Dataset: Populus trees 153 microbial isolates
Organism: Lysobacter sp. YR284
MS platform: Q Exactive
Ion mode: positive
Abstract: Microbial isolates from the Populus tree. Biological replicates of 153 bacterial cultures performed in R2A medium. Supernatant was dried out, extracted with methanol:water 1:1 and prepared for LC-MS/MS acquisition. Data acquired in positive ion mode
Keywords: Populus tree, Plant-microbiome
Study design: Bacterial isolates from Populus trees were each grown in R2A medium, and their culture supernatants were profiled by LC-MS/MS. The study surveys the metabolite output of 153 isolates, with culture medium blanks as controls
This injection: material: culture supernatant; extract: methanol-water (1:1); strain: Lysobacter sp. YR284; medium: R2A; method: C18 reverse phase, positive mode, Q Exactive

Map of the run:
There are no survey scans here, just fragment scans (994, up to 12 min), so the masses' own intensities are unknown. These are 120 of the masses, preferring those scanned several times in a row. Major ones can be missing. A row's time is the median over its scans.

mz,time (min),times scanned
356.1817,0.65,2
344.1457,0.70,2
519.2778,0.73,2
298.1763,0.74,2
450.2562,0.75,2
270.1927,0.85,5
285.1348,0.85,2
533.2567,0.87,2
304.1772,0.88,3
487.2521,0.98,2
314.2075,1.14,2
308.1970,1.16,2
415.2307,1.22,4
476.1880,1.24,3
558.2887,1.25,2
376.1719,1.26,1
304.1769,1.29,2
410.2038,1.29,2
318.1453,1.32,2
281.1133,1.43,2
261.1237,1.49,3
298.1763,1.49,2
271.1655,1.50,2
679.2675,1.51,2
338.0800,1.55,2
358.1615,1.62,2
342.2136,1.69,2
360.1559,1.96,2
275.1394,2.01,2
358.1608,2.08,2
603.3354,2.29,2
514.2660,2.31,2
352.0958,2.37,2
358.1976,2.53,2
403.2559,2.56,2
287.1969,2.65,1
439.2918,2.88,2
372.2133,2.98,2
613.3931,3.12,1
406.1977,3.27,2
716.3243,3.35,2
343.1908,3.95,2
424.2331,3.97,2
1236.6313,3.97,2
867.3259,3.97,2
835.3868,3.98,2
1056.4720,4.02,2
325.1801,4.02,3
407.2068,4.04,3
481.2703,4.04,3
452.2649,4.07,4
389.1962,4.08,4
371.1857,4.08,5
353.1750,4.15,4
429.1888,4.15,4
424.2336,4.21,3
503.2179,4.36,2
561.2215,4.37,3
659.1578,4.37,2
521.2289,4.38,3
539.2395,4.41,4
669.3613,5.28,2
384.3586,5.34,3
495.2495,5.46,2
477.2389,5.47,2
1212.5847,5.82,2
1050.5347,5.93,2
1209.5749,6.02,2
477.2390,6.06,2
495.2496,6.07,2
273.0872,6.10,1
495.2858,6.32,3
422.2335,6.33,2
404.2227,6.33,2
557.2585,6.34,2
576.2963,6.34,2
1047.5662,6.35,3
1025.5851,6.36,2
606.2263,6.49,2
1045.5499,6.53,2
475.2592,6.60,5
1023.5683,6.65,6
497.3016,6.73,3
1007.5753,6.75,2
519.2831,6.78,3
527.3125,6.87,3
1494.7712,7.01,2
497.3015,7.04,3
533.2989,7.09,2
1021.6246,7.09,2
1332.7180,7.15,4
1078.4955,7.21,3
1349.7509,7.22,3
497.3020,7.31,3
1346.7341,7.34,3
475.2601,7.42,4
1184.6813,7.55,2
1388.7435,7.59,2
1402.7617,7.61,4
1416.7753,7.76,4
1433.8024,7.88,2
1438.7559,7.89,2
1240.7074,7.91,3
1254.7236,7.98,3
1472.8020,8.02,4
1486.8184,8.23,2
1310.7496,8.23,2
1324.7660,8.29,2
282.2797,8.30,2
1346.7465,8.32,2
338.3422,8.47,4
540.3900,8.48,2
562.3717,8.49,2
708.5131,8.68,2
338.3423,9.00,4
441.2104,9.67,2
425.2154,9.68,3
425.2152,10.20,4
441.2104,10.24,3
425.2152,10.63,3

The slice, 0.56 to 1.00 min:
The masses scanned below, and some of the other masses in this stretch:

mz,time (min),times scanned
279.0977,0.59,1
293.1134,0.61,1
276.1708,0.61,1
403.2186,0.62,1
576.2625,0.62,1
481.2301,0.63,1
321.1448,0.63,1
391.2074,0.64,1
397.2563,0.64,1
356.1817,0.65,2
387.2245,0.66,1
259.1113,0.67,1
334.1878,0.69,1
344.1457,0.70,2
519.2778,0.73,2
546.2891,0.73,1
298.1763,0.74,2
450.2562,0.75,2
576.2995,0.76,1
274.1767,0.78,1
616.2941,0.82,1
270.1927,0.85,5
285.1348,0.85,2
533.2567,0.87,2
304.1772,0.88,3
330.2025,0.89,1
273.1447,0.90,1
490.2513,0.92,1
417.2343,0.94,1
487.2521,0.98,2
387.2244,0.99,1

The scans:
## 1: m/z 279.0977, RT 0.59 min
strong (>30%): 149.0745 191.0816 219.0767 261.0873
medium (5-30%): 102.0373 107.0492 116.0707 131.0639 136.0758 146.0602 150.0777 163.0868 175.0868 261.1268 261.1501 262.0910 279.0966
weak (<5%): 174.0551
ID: C13H15N2O5+; most likely C13H14N2O5 as [M+H]+. No structure assigned. Likely class: Carboxylic acids and derivatives.
Peak formulas, by exact mass: 279.0966 precursor; 261.0873 C13H13N2O4+ (loss of H2O); 219.0767 C11H11N2O3+ (loss of C2H4O2); 191.0816 C10H11N2O2+ (loss of C3H4O3); 175.0868 C10H11N2O+; 174.0551 C10H8NO2+; 163.0868 C9H11N2O+; 146.0602 C9H8NO+; 136.0758 C8H10NO+; 116.0707 C5H10NO2+; 107.0492 C7H7O+

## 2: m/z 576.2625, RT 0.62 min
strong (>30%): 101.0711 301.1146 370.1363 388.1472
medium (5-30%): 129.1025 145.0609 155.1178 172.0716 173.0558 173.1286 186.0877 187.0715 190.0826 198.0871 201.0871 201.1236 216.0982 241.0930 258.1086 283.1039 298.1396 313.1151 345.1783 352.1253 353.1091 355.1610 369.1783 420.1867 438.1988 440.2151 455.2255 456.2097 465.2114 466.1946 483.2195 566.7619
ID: Fragments with one fitting formula: 173.1286 C8H17N2O2+, 173.0558 C6H9N2O4+, 172.0716 C6H10N3O3+, 155.1178 C8H15N2O+, 145.0609 C5H9N2O3+, 129.1025 C6H13N2O+, 101.0711 C4H9N2O+.

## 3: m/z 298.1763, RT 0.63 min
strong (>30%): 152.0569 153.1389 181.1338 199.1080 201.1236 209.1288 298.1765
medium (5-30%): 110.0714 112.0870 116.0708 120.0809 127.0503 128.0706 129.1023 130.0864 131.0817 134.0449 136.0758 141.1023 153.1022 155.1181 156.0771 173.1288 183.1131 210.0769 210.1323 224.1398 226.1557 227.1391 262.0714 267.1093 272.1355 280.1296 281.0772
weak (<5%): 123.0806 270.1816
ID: C14H24N3O4+; most likely C14H23N3O4 as [M+H]+. No structure assigned.
Peak formulas, by exact mass: 298.1765 precursor; 270.1816 C13H24N3O3+ (loss of CO); 227.1391 C11H19N2O3+ (loss of C3H5NO); 226.1557 C11H20N3O2+ (loss of C3H4O2); 224.1398 C11H18N3O2+ (loss of C3H6O2); 210.0769 C10H12NO4+ (loss of C4H12N2); 209.1288 C11H17N2O2+ (loss of C3H7NO2); 201.1236 C9H17N2O3+ (loss of C5H7NO); 199.1080 C9H15N2O3+ (loss of C5H9NO); 183.1131 C9H15N2O2+; 181.1338 C10H17N2O+; 173.1288 C8H17N2O2+; 156.0771 C6H10N3O2+; 155.1181 C8H15N2O+; 153.1389 C9H17N2+; 153.1022 C8H13N2O+; 141.1023 C7H13N2O+; 136.0758 C8H10NO+; 134.0449 C4H8NO4+; 131.0817 C5H11N2O2+; 130.0864 C6H12NO2+; 129.1023 C6H13N2O+; 128.0706 C6H10NO2+; 127.0503 C5H7N2O2+; 123.0806 C8H11O+; 120.0809 C8H10N+; 116.0708 C5H10NO2+; 112.0870 C5H10N3+; 110.0714 C5H8N3+

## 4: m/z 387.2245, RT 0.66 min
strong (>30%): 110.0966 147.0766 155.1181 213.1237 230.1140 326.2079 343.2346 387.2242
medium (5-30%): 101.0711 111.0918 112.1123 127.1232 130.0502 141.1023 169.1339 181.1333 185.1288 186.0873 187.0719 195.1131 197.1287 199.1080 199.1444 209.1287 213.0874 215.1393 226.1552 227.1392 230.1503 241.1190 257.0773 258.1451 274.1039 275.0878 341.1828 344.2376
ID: Ion formula probably C17H31N4O6+.
Peak formulas, by exact mass: 387.2242 precursor; 343.2346 C16H31N4O4+ (loss of CO2); 341.1828 C15H25N4O5+ (loss of C2H6O); 326.2079 C16H28N3O4+ (loss of CH3NO2); 274.1039 C10H16N3O6+; 258.1451 C11H20N3O4+; 257.0773 C10H13N2O6+; 241.1190 C11H17N2O4+; 230.1503 C10H20N3O3+; 230.1140 C9H16N3O4+; 227.1392 C11H19N2O3+; 226.1552 C11H20N3O2+; 215.1393 C10H19N2O3+; 213.1237 C10H17N2O3+; 213.0874 C9H13N2O4+; 209.1287 C11H17N2O2+; 199.1444 C10H19N2O2+; 199.1080 C9H15N2O3+; 197.1287 C10H17N2O2+; 195.1131 C10H15N2O2+; 187.0719 C7H11N2O4+; 186.0873 C7H12N3O3+; 185.1288 C9H17N2O2+; 181.1333 C10H17N2O+; 169.1339 C9H17N2O+; 155.1181 C8H15N2O+; 147.0766 C5H11N2O3+; 141.1023 C7H13N2O+; 130.0502 C5H8NO3+; 127.1232 C7H15N2+; 112.1123 C7H14N+; 111.0918 C6H11N2+; 110.0966 C7H12N+; 101.0711 C4H9N2O+

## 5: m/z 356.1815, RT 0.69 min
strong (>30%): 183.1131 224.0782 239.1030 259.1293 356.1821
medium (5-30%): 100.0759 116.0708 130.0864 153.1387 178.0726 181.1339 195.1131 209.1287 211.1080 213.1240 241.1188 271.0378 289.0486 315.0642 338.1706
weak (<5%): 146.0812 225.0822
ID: C16H26N3O6+; most likely C16H25N3O6 as [M+H]+. No structure assigned.
Peak formulas, by exact mass: 356.1821 precursor; 338.1706 C16H24N3O5+ (loss of H2O); 259.1293 C11H19N2O5+ (loss of C5H7NO); 241.1188 C11H17N2O4+; 239.1030 C11H15N2O4+; 213.1240 C10H17N2O3+; 211.1080 C10H15N2O3+; 209.1287 C11H17N2O2+; 195.1131 C10H15N2O2+; 183.1131 C9H15N2O2+; 181.1339 C10H17N2O+; 153.1387 C9H17N2+; 146.0812 C6H12NO3+; 130.0864 C6H12NO2+; 116.0708 C5H10NO2+; 100.0759 C5H10NO+

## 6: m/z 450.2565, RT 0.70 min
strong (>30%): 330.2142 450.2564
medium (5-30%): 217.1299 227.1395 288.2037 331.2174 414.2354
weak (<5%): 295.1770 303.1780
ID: Not annotated.

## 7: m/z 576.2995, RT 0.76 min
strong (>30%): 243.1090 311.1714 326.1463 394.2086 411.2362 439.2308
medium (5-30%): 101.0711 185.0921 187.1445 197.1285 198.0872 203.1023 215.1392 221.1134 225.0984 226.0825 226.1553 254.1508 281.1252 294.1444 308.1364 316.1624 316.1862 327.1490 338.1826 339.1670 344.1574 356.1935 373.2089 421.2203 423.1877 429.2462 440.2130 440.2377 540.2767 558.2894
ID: Ion formula probably C23H42N7O10+. This ion alone may not settle the call.
Peak formulas, by exact mass: 558.2894 C23H40N7O9+ (loss of H2O); 540.2767 C23H38N7O8+ (loss of 2 H2O); 440.2130 C19H30N5O7+; 421.2203 C21H31N3O6+•; 411.2362 C18H31N6O5+; 373.2089 C16H29N4O6+; 356.1935 C15H26N5O5+; 344.1574 C13H22N5O6+; 339.1670 C15H23N4O5+; 326.1463 C13H20N5O5+; 316.1862 C14H26N3O5+; 316.1624 C12H22N5O5+; 308.1364 C13H18N5O4+; 294.1444 C14H20N3O4+; 281.1252 C12H17N4O4+; 254.1508 C12H20N3O3+; 243.1090 C9H15N4O4+; 226.1553 C11H20N3O2+; 226.0825 C9H12N3O4+; 225.0984 C9H13N4O3+; 221.1134 C8H17N2O5+; 215.1392 C10H19N2O3+; 203.1023 C8H15N2O4+; 198.0872 C8H12N3O3+; 197.1285 C10H17N2O2+; 187.1445 C9H19N2O2+; 185.0921 C8H13N2O3+; 101.0711 C4H9N2O+

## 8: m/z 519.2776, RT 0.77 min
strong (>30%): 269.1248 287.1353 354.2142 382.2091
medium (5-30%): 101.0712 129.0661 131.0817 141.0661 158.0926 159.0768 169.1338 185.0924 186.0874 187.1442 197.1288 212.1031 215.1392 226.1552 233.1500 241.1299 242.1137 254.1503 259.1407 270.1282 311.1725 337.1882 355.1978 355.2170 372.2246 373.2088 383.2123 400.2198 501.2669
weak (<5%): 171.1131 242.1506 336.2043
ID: C21H39N6O9+; most likely C21H38N6O9 as [M+H]+. No structure assigned.
Peak formulas, by exact mass: 501.2669 C21H37N6O8+ (loss of H2O); 400.2198 C17H30N5O6+; 382.2091 C17H28N5O5+; 373.2088 C16H29N4O6+; 354.2142 C16H28N5O4+; 337.1882 C16H25N4O4+; 336.2043 C16H26N5O3+; 311.1725 C14H23N4O4+; 287.1353 C11H19N4O5+; 269.1248 C11H17N4O4+; 259.1407 C10H19N4O4+; 254.1503 C12H20N3O3+; 242.1506 C11H20N3O3+; 242.1137 C10H16N3O4+; 241.1299 C10H17N4O3+; 233.1500 C10H21N2O4+; 226.1552 C11H20N3O2+; 215.1392 C10H19N2O3+; 212.1031 C9H14N3O3+; 197.1288 C10H17N2O2+; 187.1442 C9H19N2O2+; 186.0874 C7H12N3O3+; 185.0924 C8H13N2O3+; 171.1131 C8H15N2O2+; 169.1338 C9H17N2O+; 159.0768 C6H11N2O3+; 158.0926 C6H12N3O2+; 141.0661 C6H9N2O2+; 131.0817 C5H11N2O2+; 129.0661 C5H9N2O2+; 101.0712 C4H9N2O+

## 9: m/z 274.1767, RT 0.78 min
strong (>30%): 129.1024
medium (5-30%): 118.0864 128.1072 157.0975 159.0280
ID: C12H24N3O4+; most likely C12H23N3O4 as [M+H]+. No structure assigned.
Candidates for C12H23N3O4 [M+H]+, with the chance of each: Gly-Val-Val, CC(C)C(NC(=O)C(NC(=O)CN)C(C)C)C(=O)O: 45%; Val-Gly-Val, CC(C)C(N)C(=O)NCC(=O)NC(C(=O)O)C(C)C: 5%; other: 50%
Peak formulas, by exact mass: 157.0975 C7H13N2O2+; 129.1024 C6H13N2O+; 128.1072 C7H14NO+; 118.0864 C5H12NO2+

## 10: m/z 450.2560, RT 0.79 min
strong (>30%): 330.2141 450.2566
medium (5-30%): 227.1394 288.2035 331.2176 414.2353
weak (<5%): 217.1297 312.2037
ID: Unassigned.

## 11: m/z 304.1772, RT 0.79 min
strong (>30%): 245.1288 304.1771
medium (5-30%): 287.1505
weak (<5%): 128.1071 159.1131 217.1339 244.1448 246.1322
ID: [M+H]+ of C15H21N5O2; a weak lead is N=C(N)NCCCC1NC(=O)C(Cc2ccccc2)NC1=O or something close to it. Likely class: Carboxylic acids and derivatives.
Peak formulas, by exact mass: 304.1771 precursor; 287.1505 C15H19N4O2+ (loss of NH3); 245.1288 C14H17N2O2+ (loss of CH5N3); 244.1448 C14H18N3O+ (loss of CH4N2O); 217.1339 C13H17N2O+ (loss of C2H5N3O); 159.1131 C7H15N2O2+; 128.1071 C7H14NO+

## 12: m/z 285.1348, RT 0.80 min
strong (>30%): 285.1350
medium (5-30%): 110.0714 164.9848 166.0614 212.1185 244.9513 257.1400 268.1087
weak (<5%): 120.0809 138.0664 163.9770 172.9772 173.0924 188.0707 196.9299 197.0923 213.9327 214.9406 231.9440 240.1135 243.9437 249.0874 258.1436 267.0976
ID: Ion formula probably C15H17N4O2+. This scan alone may not settle the call.
Candidates for C15H16N4O2 [M+H]+, with the chance of each: CYCLO(-HIS-PHE), O=C1NC(Cc2cnc[nH]2)C(=O)NC1Cc1ccccc1: 22%; other: 78%
Peak formulas, by exact mass: 285.1350 precursor; 268.1087 C15H14N3O2+ (loss of NH3); 257.1400 C14H17N4O+ (loss of CO); 240.1135 C14H14N3O+ (loss of CH3NO); 212.1185 C13H14N3+ (loss of C2H3NO2); 188.0707 C11H10NO2+ (loss of C4H7N3); 166.0614 C7H8N3O2+; 138.0664 C6H8N3O+; 120.0809 C8H10N+; 110.0714 C5H8N3+

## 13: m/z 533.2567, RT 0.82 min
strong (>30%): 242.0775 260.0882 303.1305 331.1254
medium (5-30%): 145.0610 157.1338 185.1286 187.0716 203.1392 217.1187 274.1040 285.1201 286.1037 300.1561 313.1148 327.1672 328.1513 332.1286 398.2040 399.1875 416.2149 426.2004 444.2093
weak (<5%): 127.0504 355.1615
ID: Fragments with one fitting formula: 157.1338 C8H17N2O+, 145.0610 C5H9N2O3+.

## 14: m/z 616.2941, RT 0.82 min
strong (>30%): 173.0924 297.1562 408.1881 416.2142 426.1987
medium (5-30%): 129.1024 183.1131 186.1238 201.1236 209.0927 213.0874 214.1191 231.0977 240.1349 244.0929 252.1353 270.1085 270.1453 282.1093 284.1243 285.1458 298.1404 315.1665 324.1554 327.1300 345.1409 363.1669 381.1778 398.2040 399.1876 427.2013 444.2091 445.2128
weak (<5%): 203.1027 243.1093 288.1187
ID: Fragments with one fitting formula: 173.0924 C7H13N2O3+, 129.1024 C6H13N2O+.

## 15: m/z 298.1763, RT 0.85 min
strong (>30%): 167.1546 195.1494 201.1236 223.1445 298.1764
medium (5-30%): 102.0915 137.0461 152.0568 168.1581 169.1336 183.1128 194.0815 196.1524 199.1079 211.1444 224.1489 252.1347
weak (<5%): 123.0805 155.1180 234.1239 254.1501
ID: Ion formula probably C14H24N3O4+.
Peak formulas, by exact mass: 298.1764 precursor; 254.1501 C12H20N3O3+ (loss of C2H4O); 252.1347 C12H18N3O3+ (loss of C2H6O); 234.1239 C12H16N3O2+; 223.1445 C12H19N2O2+ (loss of C2H5NO2); 211.1444 C11H19N2O2+ (loss of C3H5NO2); 201.1236 C9H17N2O3+ (loss of C5H7NO); 199.1079 C9H15N2O3+ (loss of C5H9NO); 195.1494 C11H19N2O+; 194.0815 C10H12NO3+; 183.1128 C9H15N2O2+; 169.1336 C9H17N2O+; 167.1546 C10H19N2+; 155.1180 C8H15N2O+; 123.0805 C8H11O+; 102.0915 C5H12NO+

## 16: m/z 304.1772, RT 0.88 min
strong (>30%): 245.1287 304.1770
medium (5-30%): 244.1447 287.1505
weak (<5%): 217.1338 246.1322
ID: Likely N=C(N)NCCCC1NC(=O)C(Cc2ccccc2)NC1=O or a close isomer (C15H21N5O2, [M+H]+). Likely class: Carboxylic acids and derivatives.
Peak formulas, by exact mass: 304.1770 precursor; 287.1505 C15H19N4O2+ (loss of NH3); 245.1287 C14H17N2O2+ (loss of CH5N3); 244.1447 C14H18N3O+ (loss of CH4N2O); 217.1338 C13H17N2O+ (loss of C2H5N3O)

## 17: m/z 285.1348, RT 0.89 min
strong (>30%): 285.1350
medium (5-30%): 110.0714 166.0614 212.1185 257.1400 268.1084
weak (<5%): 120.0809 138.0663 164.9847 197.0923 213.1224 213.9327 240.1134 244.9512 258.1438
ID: [M+H]+ of C15H16N4O2; a weak lead is CYCLO(-HIS-PHE), O=C1NC(Cc2cnc[nH]2)C(=O)NC1Cc1ccccc1 or something close to it. Likely class: Carboxylic acids and derivatives.
Peak formulas, by exact mass: 285.1350 precursor; 268.1084 C15H14N3O2+ (loss of NH3); 257.1400 C14H17N4O+ (loss of CO); 240.1134 C14H14N3O+ (loss of CH3NO); 212.1185 C13H14N3+ (loss of C2H3NO2); 166.0614 C7H8N3O2+; 138.0663 C6H8N3O+; 120.0809 C8H10N+; 110.0714 C5H8N3+

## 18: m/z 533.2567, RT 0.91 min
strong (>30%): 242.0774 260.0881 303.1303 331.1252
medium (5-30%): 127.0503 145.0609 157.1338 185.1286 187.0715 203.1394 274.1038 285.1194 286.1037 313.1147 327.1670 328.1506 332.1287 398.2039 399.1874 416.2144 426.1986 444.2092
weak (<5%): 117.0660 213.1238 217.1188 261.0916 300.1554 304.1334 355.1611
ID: Fragments with one fitting formula: 157.1338 C8H17N2O+, 145.0609 C5H9N2O3+, 127.0503 C5H7N2O2+.

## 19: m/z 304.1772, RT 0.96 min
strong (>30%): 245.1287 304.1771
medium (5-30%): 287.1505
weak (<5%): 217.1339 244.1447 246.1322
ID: [M+H]+ of C15H21N5O2; a weak lead is N=C(N)NCCCC1NC(=O)C(Cc2ccccc2)NC1=O or something close to it. Likely class: Carboxylic acids and derivatives.
Peak formulas, by exact mass: 304.1771 precursor; 287.1505 C15H19N4O2+ (loss of NH3); 245.1287 C14H17N2O2+ (loss of CH5N3); 244.1447 C14H18N3O+ (loss of CH4N2O); 217.1339 C13H17N2O+ (loss of C2H5N3O)

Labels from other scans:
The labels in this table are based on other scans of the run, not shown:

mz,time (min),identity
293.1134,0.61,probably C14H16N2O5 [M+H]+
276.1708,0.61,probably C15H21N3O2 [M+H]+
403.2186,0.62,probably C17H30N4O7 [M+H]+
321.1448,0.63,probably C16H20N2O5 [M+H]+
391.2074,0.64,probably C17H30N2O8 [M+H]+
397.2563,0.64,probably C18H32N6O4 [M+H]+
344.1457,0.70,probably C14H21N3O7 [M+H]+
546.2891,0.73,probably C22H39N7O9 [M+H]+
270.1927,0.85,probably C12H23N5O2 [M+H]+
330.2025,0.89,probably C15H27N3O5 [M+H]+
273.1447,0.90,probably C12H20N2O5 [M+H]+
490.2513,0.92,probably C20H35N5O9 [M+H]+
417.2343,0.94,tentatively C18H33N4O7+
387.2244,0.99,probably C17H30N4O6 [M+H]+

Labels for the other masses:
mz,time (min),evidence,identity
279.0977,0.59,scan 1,probably C13H14N2O5 [M+H]+
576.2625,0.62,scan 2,unknown
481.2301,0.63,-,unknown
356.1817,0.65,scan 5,probably C16H25N3O6 [M+H]+
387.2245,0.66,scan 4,tentatively C17H31N4O6+
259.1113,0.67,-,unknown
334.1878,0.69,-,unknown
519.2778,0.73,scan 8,probably C21H38N6O9 [M+H]+
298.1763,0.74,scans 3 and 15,probably C14H23N3O4 [M+H]+
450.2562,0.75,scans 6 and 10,unknown
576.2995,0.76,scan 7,tentatively C23H42N7O10+
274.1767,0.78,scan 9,probably C12H23N3O4 [M+H]+
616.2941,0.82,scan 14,unknown
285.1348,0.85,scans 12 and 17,"tentatively CYCLO(-HIS-PHE) or an isomer, C15H16N4O2 [M+H]+"
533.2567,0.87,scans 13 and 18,unknown
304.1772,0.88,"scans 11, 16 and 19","likely N=C(N)NCCCC1NC(=O)C(Cc2ccccc2)NC1=O or an isomer, C15H21N5O2 [M+H]+"
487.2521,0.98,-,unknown